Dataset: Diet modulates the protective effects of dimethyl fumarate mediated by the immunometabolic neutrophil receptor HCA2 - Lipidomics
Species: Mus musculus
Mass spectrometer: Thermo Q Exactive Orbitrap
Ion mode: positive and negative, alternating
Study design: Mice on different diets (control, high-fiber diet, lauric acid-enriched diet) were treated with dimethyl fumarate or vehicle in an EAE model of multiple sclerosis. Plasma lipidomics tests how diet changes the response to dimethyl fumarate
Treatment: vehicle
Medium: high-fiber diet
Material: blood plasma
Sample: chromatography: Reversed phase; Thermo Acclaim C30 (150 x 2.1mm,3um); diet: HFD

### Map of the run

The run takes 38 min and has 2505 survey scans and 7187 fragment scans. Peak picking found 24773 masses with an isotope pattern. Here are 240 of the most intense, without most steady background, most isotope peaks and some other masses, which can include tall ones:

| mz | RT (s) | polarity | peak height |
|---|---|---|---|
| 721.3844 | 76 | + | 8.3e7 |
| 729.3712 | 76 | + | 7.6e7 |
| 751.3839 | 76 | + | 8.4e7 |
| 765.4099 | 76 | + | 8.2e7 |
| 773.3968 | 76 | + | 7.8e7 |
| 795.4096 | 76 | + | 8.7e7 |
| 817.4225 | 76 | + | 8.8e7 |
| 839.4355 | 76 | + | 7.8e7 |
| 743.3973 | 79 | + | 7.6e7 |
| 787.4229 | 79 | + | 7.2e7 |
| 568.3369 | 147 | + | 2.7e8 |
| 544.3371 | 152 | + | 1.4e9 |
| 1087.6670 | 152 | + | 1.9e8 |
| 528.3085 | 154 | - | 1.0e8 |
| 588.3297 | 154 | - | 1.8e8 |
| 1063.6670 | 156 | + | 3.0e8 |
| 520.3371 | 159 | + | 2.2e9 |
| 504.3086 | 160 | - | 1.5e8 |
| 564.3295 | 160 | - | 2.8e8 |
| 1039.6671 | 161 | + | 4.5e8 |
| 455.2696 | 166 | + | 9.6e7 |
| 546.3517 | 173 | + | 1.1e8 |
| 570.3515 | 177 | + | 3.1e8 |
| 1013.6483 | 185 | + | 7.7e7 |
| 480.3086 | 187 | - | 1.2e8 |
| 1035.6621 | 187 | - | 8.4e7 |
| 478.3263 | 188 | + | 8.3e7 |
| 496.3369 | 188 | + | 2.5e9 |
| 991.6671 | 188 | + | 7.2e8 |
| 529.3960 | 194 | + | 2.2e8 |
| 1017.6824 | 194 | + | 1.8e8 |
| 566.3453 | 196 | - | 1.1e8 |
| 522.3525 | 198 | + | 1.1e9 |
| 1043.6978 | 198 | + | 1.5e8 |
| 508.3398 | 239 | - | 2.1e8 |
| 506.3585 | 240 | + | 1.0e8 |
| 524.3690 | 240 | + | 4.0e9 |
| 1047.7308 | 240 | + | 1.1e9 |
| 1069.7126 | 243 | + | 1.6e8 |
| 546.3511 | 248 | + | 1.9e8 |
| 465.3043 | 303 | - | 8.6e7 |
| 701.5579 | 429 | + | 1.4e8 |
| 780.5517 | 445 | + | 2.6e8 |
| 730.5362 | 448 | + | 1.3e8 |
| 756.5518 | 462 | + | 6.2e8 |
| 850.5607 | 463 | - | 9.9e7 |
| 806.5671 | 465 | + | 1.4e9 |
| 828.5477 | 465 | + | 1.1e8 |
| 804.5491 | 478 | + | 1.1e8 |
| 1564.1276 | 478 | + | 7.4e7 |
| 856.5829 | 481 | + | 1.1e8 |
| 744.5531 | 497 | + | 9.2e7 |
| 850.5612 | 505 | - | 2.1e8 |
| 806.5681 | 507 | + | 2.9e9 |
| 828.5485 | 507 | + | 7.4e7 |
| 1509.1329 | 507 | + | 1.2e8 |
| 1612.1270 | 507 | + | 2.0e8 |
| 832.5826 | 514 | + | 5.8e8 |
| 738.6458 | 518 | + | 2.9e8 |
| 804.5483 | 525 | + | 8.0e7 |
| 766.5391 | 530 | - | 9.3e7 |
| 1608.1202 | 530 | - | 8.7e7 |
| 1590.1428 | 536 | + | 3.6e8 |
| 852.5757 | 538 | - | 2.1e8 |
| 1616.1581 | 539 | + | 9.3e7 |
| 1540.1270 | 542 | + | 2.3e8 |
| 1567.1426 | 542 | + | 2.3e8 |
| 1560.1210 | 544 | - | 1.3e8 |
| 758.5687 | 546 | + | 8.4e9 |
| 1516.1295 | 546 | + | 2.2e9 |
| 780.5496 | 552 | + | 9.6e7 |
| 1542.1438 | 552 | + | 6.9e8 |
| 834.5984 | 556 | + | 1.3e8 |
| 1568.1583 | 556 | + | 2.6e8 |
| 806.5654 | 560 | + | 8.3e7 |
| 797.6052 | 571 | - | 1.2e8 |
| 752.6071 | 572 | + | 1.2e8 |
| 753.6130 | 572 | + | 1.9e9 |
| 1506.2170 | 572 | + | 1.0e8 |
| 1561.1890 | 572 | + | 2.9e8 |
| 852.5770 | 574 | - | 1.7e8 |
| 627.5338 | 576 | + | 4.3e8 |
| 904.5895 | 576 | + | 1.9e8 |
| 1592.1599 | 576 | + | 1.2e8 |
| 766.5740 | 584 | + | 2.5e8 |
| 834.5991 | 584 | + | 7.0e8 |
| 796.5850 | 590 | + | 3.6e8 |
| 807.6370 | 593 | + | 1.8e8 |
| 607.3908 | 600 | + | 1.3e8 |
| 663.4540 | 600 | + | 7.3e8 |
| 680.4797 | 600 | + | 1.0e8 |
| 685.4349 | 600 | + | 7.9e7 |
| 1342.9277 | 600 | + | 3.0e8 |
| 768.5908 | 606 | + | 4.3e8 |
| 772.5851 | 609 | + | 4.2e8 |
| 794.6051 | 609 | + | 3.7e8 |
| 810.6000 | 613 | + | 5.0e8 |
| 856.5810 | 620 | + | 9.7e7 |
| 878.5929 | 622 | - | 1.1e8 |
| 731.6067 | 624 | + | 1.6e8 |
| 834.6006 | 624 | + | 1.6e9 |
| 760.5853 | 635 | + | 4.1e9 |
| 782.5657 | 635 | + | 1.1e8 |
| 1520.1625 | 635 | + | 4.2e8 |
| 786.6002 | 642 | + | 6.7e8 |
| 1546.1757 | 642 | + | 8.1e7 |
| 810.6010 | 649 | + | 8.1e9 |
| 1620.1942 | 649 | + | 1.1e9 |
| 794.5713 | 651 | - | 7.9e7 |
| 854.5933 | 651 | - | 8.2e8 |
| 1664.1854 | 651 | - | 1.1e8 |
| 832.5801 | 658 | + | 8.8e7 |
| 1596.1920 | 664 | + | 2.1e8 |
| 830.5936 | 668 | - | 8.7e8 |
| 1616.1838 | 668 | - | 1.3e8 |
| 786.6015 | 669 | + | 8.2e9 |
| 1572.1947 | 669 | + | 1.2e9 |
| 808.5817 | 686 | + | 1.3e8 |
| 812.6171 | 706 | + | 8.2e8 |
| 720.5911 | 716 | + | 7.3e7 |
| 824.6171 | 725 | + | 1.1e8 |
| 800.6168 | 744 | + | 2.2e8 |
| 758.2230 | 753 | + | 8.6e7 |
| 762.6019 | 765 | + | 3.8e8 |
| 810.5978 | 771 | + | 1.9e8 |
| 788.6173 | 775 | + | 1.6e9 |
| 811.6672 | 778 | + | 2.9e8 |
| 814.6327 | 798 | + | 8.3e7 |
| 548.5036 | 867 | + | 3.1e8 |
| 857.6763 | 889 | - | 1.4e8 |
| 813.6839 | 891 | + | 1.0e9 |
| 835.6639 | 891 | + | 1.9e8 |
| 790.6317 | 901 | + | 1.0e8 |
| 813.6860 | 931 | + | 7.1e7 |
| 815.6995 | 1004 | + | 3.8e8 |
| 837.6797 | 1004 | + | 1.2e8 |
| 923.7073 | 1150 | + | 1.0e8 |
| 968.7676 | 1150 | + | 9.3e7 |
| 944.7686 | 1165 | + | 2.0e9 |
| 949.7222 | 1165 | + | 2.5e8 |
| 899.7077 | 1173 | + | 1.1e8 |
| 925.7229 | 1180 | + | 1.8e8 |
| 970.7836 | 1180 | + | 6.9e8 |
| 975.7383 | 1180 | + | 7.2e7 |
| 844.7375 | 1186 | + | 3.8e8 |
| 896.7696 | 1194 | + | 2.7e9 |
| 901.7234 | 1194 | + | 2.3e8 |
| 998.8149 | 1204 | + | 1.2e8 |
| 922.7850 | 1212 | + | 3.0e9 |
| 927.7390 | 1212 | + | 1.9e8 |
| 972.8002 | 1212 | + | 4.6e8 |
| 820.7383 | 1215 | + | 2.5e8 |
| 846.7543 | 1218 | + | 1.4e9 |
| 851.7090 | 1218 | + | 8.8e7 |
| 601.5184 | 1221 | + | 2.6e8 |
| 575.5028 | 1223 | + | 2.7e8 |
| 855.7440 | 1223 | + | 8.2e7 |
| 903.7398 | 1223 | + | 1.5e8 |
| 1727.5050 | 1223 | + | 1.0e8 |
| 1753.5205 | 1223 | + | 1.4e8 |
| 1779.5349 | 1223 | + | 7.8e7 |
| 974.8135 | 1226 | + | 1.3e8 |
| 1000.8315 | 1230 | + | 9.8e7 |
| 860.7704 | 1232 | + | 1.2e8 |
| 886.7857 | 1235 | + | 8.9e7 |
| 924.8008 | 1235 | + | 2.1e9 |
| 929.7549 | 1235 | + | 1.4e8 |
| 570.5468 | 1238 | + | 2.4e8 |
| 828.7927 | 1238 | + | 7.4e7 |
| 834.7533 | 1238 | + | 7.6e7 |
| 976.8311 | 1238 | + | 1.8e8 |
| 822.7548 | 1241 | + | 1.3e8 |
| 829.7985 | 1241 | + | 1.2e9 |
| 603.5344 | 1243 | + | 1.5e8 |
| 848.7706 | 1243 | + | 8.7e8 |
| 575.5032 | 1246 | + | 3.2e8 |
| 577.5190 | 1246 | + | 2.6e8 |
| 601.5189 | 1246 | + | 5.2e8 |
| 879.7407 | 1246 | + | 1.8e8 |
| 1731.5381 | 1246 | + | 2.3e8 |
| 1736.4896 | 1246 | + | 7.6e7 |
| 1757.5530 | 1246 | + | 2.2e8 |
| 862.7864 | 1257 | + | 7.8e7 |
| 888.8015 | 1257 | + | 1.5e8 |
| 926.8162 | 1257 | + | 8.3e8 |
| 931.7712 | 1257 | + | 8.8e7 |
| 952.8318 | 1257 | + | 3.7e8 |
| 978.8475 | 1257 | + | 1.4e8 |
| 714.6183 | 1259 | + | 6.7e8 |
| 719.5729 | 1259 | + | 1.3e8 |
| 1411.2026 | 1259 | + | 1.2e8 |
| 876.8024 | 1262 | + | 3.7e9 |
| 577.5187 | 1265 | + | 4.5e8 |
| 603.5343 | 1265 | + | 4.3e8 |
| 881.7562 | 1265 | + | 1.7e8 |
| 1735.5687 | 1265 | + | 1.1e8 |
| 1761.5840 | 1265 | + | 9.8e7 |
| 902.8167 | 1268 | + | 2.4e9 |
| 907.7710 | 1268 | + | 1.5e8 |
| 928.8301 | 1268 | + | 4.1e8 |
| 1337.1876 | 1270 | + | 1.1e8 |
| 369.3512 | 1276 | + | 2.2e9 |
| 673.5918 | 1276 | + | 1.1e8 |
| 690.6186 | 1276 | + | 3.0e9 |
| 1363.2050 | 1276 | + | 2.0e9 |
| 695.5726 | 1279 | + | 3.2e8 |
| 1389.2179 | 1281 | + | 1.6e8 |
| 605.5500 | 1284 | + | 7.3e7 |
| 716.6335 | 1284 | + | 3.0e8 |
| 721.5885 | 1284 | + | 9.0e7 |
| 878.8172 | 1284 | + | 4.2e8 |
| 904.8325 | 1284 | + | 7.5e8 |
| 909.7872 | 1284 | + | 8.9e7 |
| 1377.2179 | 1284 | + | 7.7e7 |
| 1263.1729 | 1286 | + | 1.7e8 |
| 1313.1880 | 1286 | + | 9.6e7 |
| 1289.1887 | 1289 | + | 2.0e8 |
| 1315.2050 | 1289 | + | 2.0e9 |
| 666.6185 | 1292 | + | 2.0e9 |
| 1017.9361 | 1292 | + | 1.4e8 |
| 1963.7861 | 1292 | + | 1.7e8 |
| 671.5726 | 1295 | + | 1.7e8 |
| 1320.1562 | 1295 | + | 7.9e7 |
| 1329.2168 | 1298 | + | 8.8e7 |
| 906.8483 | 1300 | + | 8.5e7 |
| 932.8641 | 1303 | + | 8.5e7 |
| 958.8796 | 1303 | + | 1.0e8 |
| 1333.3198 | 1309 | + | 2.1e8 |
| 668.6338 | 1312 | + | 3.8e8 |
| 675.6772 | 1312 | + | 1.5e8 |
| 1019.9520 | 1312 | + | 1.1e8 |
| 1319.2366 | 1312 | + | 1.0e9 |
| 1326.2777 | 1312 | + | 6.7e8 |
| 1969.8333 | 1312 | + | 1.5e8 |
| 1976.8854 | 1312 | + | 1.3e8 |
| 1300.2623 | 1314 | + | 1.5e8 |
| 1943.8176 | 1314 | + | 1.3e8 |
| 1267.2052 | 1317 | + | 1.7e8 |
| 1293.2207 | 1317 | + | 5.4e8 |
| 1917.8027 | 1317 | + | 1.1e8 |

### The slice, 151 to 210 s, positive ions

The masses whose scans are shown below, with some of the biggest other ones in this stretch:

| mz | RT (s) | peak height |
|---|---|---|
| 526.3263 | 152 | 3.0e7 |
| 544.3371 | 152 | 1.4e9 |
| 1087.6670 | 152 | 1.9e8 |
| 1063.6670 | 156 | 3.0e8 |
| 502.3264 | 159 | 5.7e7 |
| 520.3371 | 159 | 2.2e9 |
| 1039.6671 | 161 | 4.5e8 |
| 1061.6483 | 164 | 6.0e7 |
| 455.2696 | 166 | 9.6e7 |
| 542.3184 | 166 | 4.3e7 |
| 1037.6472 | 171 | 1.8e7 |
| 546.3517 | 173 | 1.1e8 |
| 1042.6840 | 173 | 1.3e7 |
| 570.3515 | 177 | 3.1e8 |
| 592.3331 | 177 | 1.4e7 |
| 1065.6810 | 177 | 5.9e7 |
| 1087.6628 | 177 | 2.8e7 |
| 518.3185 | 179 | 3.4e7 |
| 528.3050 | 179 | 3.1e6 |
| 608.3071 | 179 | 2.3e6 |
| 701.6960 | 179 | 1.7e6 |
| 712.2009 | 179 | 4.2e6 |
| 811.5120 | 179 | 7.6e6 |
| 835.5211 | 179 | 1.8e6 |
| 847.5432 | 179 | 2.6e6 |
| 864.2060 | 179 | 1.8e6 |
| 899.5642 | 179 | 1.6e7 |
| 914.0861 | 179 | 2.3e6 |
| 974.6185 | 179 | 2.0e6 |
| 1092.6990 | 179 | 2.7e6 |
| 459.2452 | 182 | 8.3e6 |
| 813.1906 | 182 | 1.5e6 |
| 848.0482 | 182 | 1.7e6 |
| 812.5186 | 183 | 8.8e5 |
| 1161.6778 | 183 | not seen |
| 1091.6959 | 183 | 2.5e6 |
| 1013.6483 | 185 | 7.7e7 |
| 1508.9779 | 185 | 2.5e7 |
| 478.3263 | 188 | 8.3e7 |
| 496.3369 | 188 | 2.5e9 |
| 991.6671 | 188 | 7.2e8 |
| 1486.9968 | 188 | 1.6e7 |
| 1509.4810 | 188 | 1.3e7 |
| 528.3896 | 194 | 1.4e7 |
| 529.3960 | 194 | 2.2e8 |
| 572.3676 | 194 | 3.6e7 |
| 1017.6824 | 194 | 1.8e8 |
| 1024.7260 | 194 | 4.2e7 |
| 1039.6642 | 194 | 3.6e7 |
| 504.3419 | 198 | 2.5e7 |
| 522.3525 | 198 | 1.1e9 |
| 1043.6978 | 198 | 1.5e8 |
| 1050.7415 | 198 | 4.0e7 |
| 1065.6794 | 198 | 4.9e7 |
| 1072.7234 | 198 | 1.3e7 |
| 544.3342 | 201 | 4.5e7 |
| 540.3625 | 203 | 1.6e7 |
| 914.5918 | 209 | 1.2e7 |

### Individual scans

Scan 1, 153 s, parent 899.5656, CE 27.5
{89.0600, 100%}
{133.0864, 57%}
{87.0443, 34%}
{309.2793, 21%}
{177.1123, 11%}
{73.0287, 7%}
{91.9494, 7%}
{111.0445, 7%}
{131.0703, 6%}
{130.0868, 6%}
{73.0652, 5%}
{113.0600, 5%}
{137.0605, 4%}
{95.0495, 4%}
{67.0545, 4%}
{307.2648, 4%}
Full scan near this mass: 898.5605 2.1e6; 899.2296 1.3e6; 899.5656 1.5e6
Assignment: By mass alone: 89.0600 C4H9O2+, 87.0443 C4H7O2+, 73.0287 C3H5O2+. Formula: undetermined. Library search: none.

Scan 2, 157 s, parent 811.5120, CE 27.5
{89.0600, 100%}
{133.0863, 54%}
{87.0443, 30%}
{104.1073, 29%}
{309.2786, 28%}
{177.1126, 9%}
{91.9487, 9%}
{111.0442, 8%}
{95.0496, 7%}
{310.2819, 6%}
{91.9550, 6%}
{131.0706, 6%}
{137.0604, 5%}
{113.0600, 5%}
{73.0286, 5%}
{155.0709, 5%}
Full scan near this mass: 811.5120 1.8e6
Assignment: By mass alone: 104.1073 C5H14NO+, 89.0600 C4H9O2+, 87.0443 C4H7O2+. Formula: undetermined. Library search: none.

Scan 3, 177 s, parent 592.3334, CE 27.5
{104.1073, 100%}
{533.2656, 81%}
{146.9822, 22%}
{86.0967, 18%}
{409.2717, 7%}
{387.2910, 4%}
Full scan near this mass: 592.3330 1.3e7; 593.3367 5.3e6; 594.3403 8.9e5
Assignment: Tentatively the lipid LPC 22:5 (C30H52NO7P, [M+Na]+). (p = 0.57).
Annotated peaks:
86.0967 C5H12N+
104.1073 C5H14NO+
146.9822 C2H5NaO4P+
533.2656 C27H43NaO7P+ (C3H9N lost)

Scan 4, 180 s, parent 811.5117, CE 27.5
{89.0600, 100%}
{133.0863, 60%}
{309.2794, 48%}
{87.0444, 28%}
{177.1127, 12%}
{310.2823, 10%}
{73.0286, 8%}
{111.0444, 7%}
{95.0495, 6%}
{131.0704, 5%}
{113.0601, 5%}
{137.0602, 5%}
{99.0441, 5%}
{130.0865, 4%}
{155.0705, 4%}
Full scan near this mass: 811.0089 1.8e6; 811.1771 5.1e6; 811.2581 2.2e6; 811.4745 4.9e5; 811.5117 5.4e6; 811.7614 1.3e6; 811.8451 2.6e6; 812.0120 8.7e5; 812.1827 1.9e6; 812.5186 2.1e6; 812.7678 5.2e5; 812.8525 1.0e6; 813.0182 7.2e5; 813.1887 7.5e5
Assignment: By mass alone: 89.0600 C4H9O2+, 87.0444 C4H7O2+, 73.0286 C3H5O2+. Formula: undetermined. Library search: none. The spectrum may be mixed.

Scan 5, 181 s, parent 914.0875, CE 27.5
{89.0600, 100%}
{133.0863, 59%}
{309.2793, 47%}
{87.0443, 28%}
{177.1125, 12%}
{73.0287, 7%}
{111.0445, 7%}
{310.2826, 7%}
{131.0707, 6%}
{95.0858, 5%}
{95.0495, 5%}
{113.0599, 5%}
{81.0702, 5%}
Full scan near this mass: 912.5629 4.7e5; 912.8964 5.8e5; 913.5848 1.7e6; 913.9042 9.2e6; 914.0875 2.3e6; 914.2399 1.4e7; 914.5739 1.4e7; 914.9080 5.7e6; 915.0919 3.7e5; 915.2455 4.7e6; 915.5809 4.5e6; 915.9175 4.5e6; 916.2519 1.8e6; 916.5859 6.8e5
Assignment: By mass alone: 95.0858 C7H11+, 89.0600 C4H9O2+, 87.0443 C4H7O2+, 73.0287 C3H5O2+. Formula: undetermined. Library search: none. The spectrum may be mixed.

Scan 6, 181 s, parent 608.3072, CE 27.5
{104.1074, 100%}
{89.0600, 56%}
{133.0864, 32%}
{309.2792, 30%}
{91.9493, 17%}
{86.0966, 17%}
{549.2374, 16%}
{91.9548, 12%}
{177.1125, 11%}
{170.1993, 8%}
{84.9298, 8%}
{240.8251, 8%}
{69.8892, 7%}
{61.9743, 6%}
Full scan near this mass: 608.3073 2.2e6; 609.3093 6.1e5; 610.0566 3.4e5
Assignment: Elutes with scan 3, and together they fit one molecule, C30H52NO7P, as [M+Na]+ there and [M+K]+ here. Going by this scan only: Precursor loses C3H9N to 549.2374. By mass alone: 104.1074 C5H14NO+, 89.0600 C4H9O2+, 86.0966 C5H12N+. Ranked ion formulas (unconfirmed): C31H46NO11+ 0.26. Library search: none.

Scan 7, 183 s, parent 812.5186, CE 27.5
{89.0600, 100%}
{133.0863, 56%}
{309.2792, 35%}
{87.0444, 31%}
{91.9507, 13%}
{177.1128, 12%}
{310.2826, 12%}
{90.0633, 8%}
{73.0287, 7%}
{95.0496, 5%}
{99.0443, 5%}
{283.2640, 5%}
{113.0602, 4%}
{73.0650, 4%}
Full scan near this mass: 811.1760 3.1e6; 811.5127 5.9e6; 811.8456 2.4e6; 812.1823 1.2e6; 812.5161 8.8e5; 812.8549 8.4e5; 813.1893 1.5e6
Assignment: By mass alone: 89.0600 C4H9O2+, 87.0444 C4H7O2+, 73.0287 C3H5O2+. Formula: undetermined. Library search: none. The spectrum may be mixed.

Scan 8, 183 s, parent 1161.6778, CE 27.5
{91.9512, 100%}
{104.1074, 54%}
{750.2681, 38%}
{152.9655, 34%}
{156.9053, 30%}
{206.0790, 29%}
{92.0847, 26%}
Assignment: Tentative composition C60H104N2NaO14P2+. Another ion of the same compound would help confirm this. Some main peaks are unassigned, so the spectrum may be mixed.

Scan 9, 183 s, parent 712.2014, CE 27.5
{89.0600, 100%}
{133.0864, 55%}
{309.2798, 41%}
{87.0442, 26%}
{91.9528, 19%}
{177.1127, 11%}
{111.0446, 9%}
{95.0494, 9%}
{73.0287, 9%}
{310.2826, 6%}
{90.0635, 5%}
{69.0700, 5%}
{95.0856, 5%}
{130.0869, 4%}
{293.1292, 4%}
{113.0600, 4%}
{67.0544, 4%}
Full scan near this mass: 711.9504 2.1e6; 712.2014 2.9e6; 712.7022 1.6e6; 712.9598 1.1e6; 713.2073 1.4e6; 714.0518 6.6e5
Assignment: By mass alone: 89.0600 C4H9O2+, 87.0442 C4H7O2+, 73.0287 C3H5O2+, 69.0700 C5H9+. Formula: undetermined. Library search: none.

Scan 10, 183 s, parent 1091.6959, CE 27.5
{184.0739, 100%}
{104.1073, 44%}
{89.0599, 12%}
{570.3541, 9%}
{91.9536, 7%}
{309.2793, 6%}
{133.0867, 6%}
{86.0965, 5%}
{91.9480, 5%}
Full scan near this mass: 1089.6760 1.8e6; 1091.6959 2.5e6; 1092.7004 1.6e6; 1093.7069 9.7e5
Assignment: Tentative composition C56H105N2O14P2+. (p = 0.66).
Annotated peaks:
86.0965 C5H12N+
104.1073 C5H14NO+
184.0739 C5H15NO4P+
309.2793 C20H37O2+

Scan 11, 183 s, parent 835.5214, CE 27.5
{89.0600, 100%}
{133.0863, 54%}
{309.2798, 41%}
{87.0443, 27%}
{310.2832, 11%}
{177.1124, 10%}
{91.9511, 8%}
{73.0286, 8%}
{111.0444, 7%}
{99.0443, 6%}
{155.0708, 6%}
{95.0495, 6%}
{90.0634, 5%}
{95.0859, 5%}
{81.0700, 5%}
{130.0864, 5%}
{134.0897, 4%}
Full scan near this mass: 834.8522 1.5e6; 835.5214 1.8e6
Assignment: By mass alone: 89.0600 C4H9O2+, 87.0443 C4H7O2+, 73.0286 C3H5O2+. Formula: undetermined. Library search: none.

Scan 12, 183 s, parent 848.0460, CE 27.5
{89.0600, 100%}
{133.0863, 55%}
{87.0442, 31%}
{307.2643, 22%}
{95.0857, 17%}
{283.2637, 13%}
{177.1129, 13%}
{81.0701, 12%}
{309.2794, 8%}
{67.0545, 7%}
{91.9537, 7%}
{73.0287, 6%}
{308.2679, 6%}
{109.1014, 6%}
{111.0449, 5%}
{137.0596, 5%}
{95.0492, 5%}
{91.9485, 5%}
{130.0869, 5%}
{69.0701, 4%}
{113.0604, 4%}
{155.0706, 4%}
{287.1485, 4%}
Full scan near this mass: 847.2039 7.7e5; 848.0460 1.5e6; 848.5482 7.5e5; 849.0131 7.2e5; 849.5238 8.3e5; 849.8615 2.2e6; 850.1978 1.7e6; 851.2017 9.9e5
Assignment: By mass alone: 109.1014 C8H13+, 95.0857 C7H11+, 89.0600 C4H9O2+, 87.0442 C4H7O2+, 81.0701 C6H9+, 73.0287 C3H5O2+, 67.0545 C5H7+. Formula: undetermined. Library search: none.

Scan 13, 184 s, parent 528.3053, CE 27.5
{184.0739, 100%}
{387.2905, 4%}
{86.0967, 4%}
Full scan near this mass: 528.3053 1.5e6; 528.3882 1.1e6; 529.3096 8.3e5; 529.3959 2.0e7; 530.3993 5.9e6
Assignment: Level 3: LPC 19:5 | C27H46NO7P | [M+H]+.
Annotated peaks:
86.0967 C5H12N+
184.0739 C5H15NO4P+
387.2905 C25H39O3+

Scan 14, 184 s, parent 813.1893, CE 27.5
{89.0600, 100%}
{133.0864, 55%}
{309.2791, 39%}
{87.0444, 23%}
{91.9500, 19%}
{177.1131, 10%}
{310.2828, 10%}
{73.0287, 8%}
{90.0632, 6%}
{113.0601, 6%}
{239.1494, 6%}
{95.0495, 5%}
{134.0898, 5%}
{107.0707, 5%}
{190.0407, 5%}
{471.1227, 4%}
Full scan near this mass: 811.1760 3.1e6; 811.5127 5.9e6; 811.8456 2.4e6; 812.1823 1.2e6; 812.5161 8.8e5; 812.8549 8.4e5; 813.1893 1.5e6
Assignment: By mass alone: 89.0600 C4H9O2+, 87.0444 C4H7O2+, 73.0287 C3H5O2+. Formula: undetermined. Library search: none.

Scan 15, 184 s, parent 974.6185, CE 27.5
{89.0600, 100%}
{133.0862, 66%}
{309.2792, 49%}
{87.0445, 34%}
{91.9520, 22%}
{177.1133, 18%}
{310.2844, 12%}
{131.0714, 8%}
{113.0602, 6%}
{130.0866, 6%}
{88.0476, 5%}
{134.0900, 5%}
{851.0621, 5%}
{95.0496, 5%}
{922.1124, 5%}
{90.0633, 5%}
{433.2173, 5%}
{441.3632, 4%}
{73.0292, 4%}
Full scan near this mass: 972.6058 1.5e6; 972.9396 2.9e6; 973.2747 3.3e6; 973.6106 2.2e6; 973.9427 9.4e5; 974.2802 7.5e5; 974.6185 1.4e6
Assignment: By mass alone: 131.0714 C6H11O3+, 89.0600 C4H9O2+, 87.0445 C4H7O2+. Formula: undetermined. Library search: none.

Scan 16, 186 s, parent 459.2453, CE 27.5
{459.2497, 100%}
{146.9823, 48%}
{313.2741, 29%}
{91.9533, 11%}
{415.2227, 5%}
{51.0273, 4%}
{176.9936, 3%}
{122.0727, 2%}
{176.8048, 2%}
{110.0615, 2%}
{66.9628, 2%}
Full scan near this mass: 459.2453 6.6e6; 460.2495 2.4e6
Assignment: Tentatively C=COP(=O)(O)OCC(O)COC(=O)CCCCCCCCCCCCCCC or a related isomer (C21H41O7P, [M+Na]+). (p = 0.50). Class: Glycerophospholipids.
Structure candidates for C21H41O7P [M+Na]+, most likely first:
25% C=COP(=O)(O)OCC(O)COC(=O)CCCCCCCCCCCCCCC
10% CCCCCCCCCCCCCCCC(=O)OCC(O)COP1(=O)OCCO1 (in silico)
65% something else
Annotated peaks:
146.9823 C2H5NaO4P+
176.9936 C3H7NaO5P+
313.2741 C19H37O3+
459.2497 C21H41NaO7P+ precursor

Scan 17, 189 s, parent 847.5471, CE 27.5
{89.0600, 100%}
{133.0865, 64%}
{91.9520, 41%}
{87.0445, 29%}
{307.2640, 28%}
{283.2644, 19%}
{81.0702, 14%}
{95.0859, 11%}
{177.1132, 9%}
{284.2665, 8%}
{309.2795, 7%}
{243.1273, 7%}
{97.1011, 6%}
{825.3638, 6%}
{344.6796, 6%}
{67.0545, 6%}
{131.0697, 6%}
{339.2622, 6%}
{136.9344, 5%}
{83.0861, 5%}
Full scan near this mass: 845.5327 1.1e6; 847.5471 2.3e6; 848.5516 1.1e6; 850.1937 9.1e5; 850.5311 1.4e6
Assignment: By mass alone: 97.1011 C7H13+, 95.0859 C7H11+, 89.0600 C4H9O2+, 87.0445 C4H7O2+, 81.0702 C6H9+, 67.0545 C5H7+. Formula: undetermined. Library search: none.

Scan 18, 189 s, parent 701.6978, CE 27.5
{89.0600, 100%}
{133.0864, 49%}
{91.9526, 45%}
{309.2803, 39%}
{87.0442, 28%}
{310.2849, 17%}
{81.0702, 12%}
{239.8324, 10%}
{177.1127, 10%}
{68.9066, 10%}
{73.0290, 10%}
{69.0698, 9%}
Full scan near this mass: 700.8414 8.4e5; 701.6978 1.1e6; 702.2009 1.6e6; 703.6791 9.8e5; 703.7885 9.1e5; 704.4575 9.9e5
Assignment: By mass alone: 89.0600 C4H9O2+, 87.0442 C4H7O2+, 81.0702 C6H9+, 73.0290 C3H5O2+, 69.0698 C5H9+. Formula: undetermined. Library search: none.

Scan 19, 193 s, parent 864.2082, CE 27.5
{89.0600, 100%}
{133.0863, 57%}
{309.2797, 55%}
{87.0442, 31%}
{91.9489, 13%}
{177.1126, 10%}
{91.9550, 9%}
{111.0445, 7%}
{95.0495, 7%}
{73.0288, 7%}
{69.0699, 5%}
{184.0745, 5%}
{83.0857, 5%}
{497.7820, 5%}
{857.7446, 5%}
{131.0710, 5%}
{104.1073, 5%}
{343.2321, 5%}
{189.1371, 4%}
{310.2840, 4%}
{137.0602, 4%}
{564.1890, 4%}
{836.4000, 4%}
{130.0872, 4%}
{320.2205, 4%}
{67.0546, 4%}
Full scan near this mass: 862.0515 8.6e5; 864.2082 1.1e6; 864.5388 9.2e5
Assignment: By mass alone: 89.0600 C4H9O2+, 87.0442 C4H7O2+, 83.0857 C6H11+, 73.0288 C3H5O2+, 69.0699 C5H9+. Formula: undetermined. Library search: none.

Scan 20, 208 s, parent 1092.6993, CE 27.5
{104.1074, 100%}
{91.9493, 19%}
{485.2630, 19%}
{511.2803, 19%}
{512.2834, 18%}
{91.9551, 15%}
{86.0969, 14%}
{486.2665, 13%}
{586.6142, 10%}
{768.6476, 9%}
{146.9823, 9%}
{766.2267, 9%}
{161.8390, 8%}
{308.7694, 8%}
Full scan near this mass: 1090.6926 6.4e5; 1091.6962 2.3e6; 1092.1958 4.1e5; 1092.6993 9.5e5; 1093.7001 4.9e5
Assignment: By mass alone: 104.1074 C5H14NO+, 86.0969 C5H12N+. Formula: undetermined. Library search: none.

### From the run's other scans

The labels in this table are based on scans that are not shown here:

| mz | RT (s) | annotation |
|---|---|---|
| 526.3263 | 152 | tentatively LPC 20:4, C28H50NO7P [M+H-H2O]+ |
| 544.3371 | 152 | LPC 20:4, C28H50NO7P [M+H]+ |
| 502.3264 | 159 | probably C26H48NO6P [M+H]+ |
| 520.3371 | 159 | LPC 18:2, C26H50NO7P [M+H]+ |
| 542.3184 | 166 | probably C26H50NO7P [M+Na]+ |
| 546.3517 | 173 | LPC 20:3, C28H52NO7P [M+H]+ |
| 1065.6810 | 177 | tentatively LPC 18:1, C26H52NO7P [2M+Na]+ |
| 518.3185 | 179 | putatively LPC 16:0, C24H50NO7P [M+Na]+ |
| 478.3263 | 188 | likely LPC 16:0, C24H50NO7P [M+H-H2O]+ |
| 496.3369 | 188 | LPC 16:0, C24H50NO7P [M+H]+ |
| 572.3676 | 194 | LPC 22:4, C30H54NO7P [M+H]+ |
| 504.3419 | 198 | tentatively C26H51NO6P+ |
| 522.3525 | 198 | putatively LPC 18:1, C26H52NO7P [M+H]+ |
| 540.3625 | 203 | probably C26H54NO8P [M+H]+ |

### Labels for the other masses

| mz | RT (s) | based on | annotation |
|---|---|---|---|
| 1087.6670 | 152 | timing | probably [2M+H]+ of the molecule that gives 544.3371 (LPC 20:4) |
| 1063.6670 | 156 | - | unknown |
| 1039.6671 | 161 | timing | probably [2M+H]+ of the molecule that gives 520.3371 (LPC 18:2) |
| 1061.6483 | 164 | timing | probably [2M+Na]+ of the molecule that gives 542.3184 (C26H50NO7P) |
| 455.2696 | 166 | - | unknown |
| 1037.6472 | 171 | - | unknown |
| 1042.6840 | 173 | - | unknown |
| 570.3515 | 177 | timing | probably [M+H]+ of the molecule that gives 592.3331 (tentatively LPC 22:5) |
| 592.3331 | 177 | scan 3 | tentatively LPC 22:5, C30H52NO7P [M+Na]+ |
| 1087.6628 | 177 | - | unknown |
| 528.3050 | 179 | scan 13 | LPC 19:5, C27H46NO7P [M+H]+ |
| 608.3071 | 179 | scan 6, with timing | probably [M+K]+ of the molecule that gives 592.3331 (tentatively LPC 22:5) |
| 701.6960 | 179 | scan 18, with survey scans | probably an isotope peak of 701.1943 |
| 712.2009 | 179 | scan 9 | unknown |
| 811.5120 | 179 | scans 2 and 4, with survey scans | probably an isotope peak of 811.1772 |
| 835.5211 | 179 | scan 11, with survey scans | probably an isotope peak of 834.8538 |
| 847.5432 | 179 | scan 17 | unknown |
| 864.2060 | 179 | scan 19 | unknown |
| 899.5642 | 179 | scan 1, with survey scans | probably an isotope peak of 899.2300 |
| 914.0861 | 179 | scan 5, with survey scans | probably an isotope peak of 913.5845 |
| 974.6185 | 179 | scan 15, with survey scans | probably an isotope peak of 974.2845 |
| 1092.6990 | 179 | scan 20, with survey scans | probably an isotope peak of 1091.6891 |
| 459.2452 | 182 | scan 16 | tentatively C=COP(=O)(O)OCC(O)COC(=O)CCCCCCCCCCCCCCC or an isomer, C21H41O7P [M+Na]+ |
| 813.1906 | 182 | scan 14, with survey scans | probably an isotope peak of 812.5204 |
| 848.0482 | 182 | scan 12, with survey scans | probably an isotope peak of 847.5432 |
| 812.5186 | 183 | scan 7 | unknown |
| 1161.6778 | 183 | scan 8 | tentatively C60H104N2NaO14P2+ (the spectrum may be mixed) (not in the survey scan, so doubtful) |
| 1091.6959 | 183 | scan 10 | tentatively C56H105N2O14P2+ |
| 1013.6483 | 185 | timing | probably [2M+Na]+ of the molecule that gives 496.3369 (LPC 16:0) |
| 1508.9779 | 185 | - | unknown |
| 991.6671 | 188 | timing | probably [2M+H]+ of the molecule that gives 496.3369 (LPC 16:0) |
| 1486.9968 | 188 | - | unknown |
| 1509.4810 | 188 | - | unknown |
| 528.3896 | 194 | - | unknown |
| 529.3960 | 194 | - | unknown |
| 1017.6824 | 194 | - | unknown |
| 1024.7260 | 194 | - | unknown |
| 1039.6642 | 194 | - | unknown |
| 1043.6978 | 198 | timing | probably [2M+H]+ of the molecule that gives 522.3525 (putatively LPC 18:1) |
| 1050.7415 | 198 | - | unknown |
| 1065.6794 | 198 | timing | probably [2M+Na]+ of the molecule that gives 522.3525 (putatively LPC 18:1) |
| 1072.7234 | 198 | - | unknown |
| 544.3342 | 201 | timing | probably [M+Na]+ of the molecule that gives 522.3525 (putatively LPC 18:1) |
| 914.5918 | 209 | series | likely a PEG-type polymer or detergent, in a series 44.026 Da apart in neutral mass |

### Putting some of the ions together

- At 152 s, 2 masses probably come from one molecule, LPC 20:4 (C28H50NO7P): 544.3371 [M+H]+ and 1087.6670 [2M+H]+.
- At 159 s, 2 masses probably come from one molecule, LPC 18:2 (C26H50NO7P): 520.3371 [M+H]+ and 1039.6671 [2M+H]+.
- At 166 s, 2 masses probably come from one molecule, C26H50NO7P: 542.3184 [M+Na]+ and 1061.6483 [2M+Na]+.
- At 177 s, 3 masses probably come from one molecule, tentatively LPC 22:5 (C30H52NO7P): 592.3331 [M+Na]+, 570.3515 [M+H]+ and 608.3071 [M+K]+.
- At 188 s, 3 masses probably come from one molecule, LPC 16:0 (C24H50NO7P): 496.3369 [M+H]+, 991.6671 [2M+H]+ and 1013.6483 [2M+Na]+.
- At 198 s, 4 masses probably come from one molecule, putatively LPC 18:1 (C26H52NO7P): 522.3525 [M+H]+, 544.3342 [M+Na]+, 1043.6978 [2M+H]+ and 1065.6794 [2M+Na]+.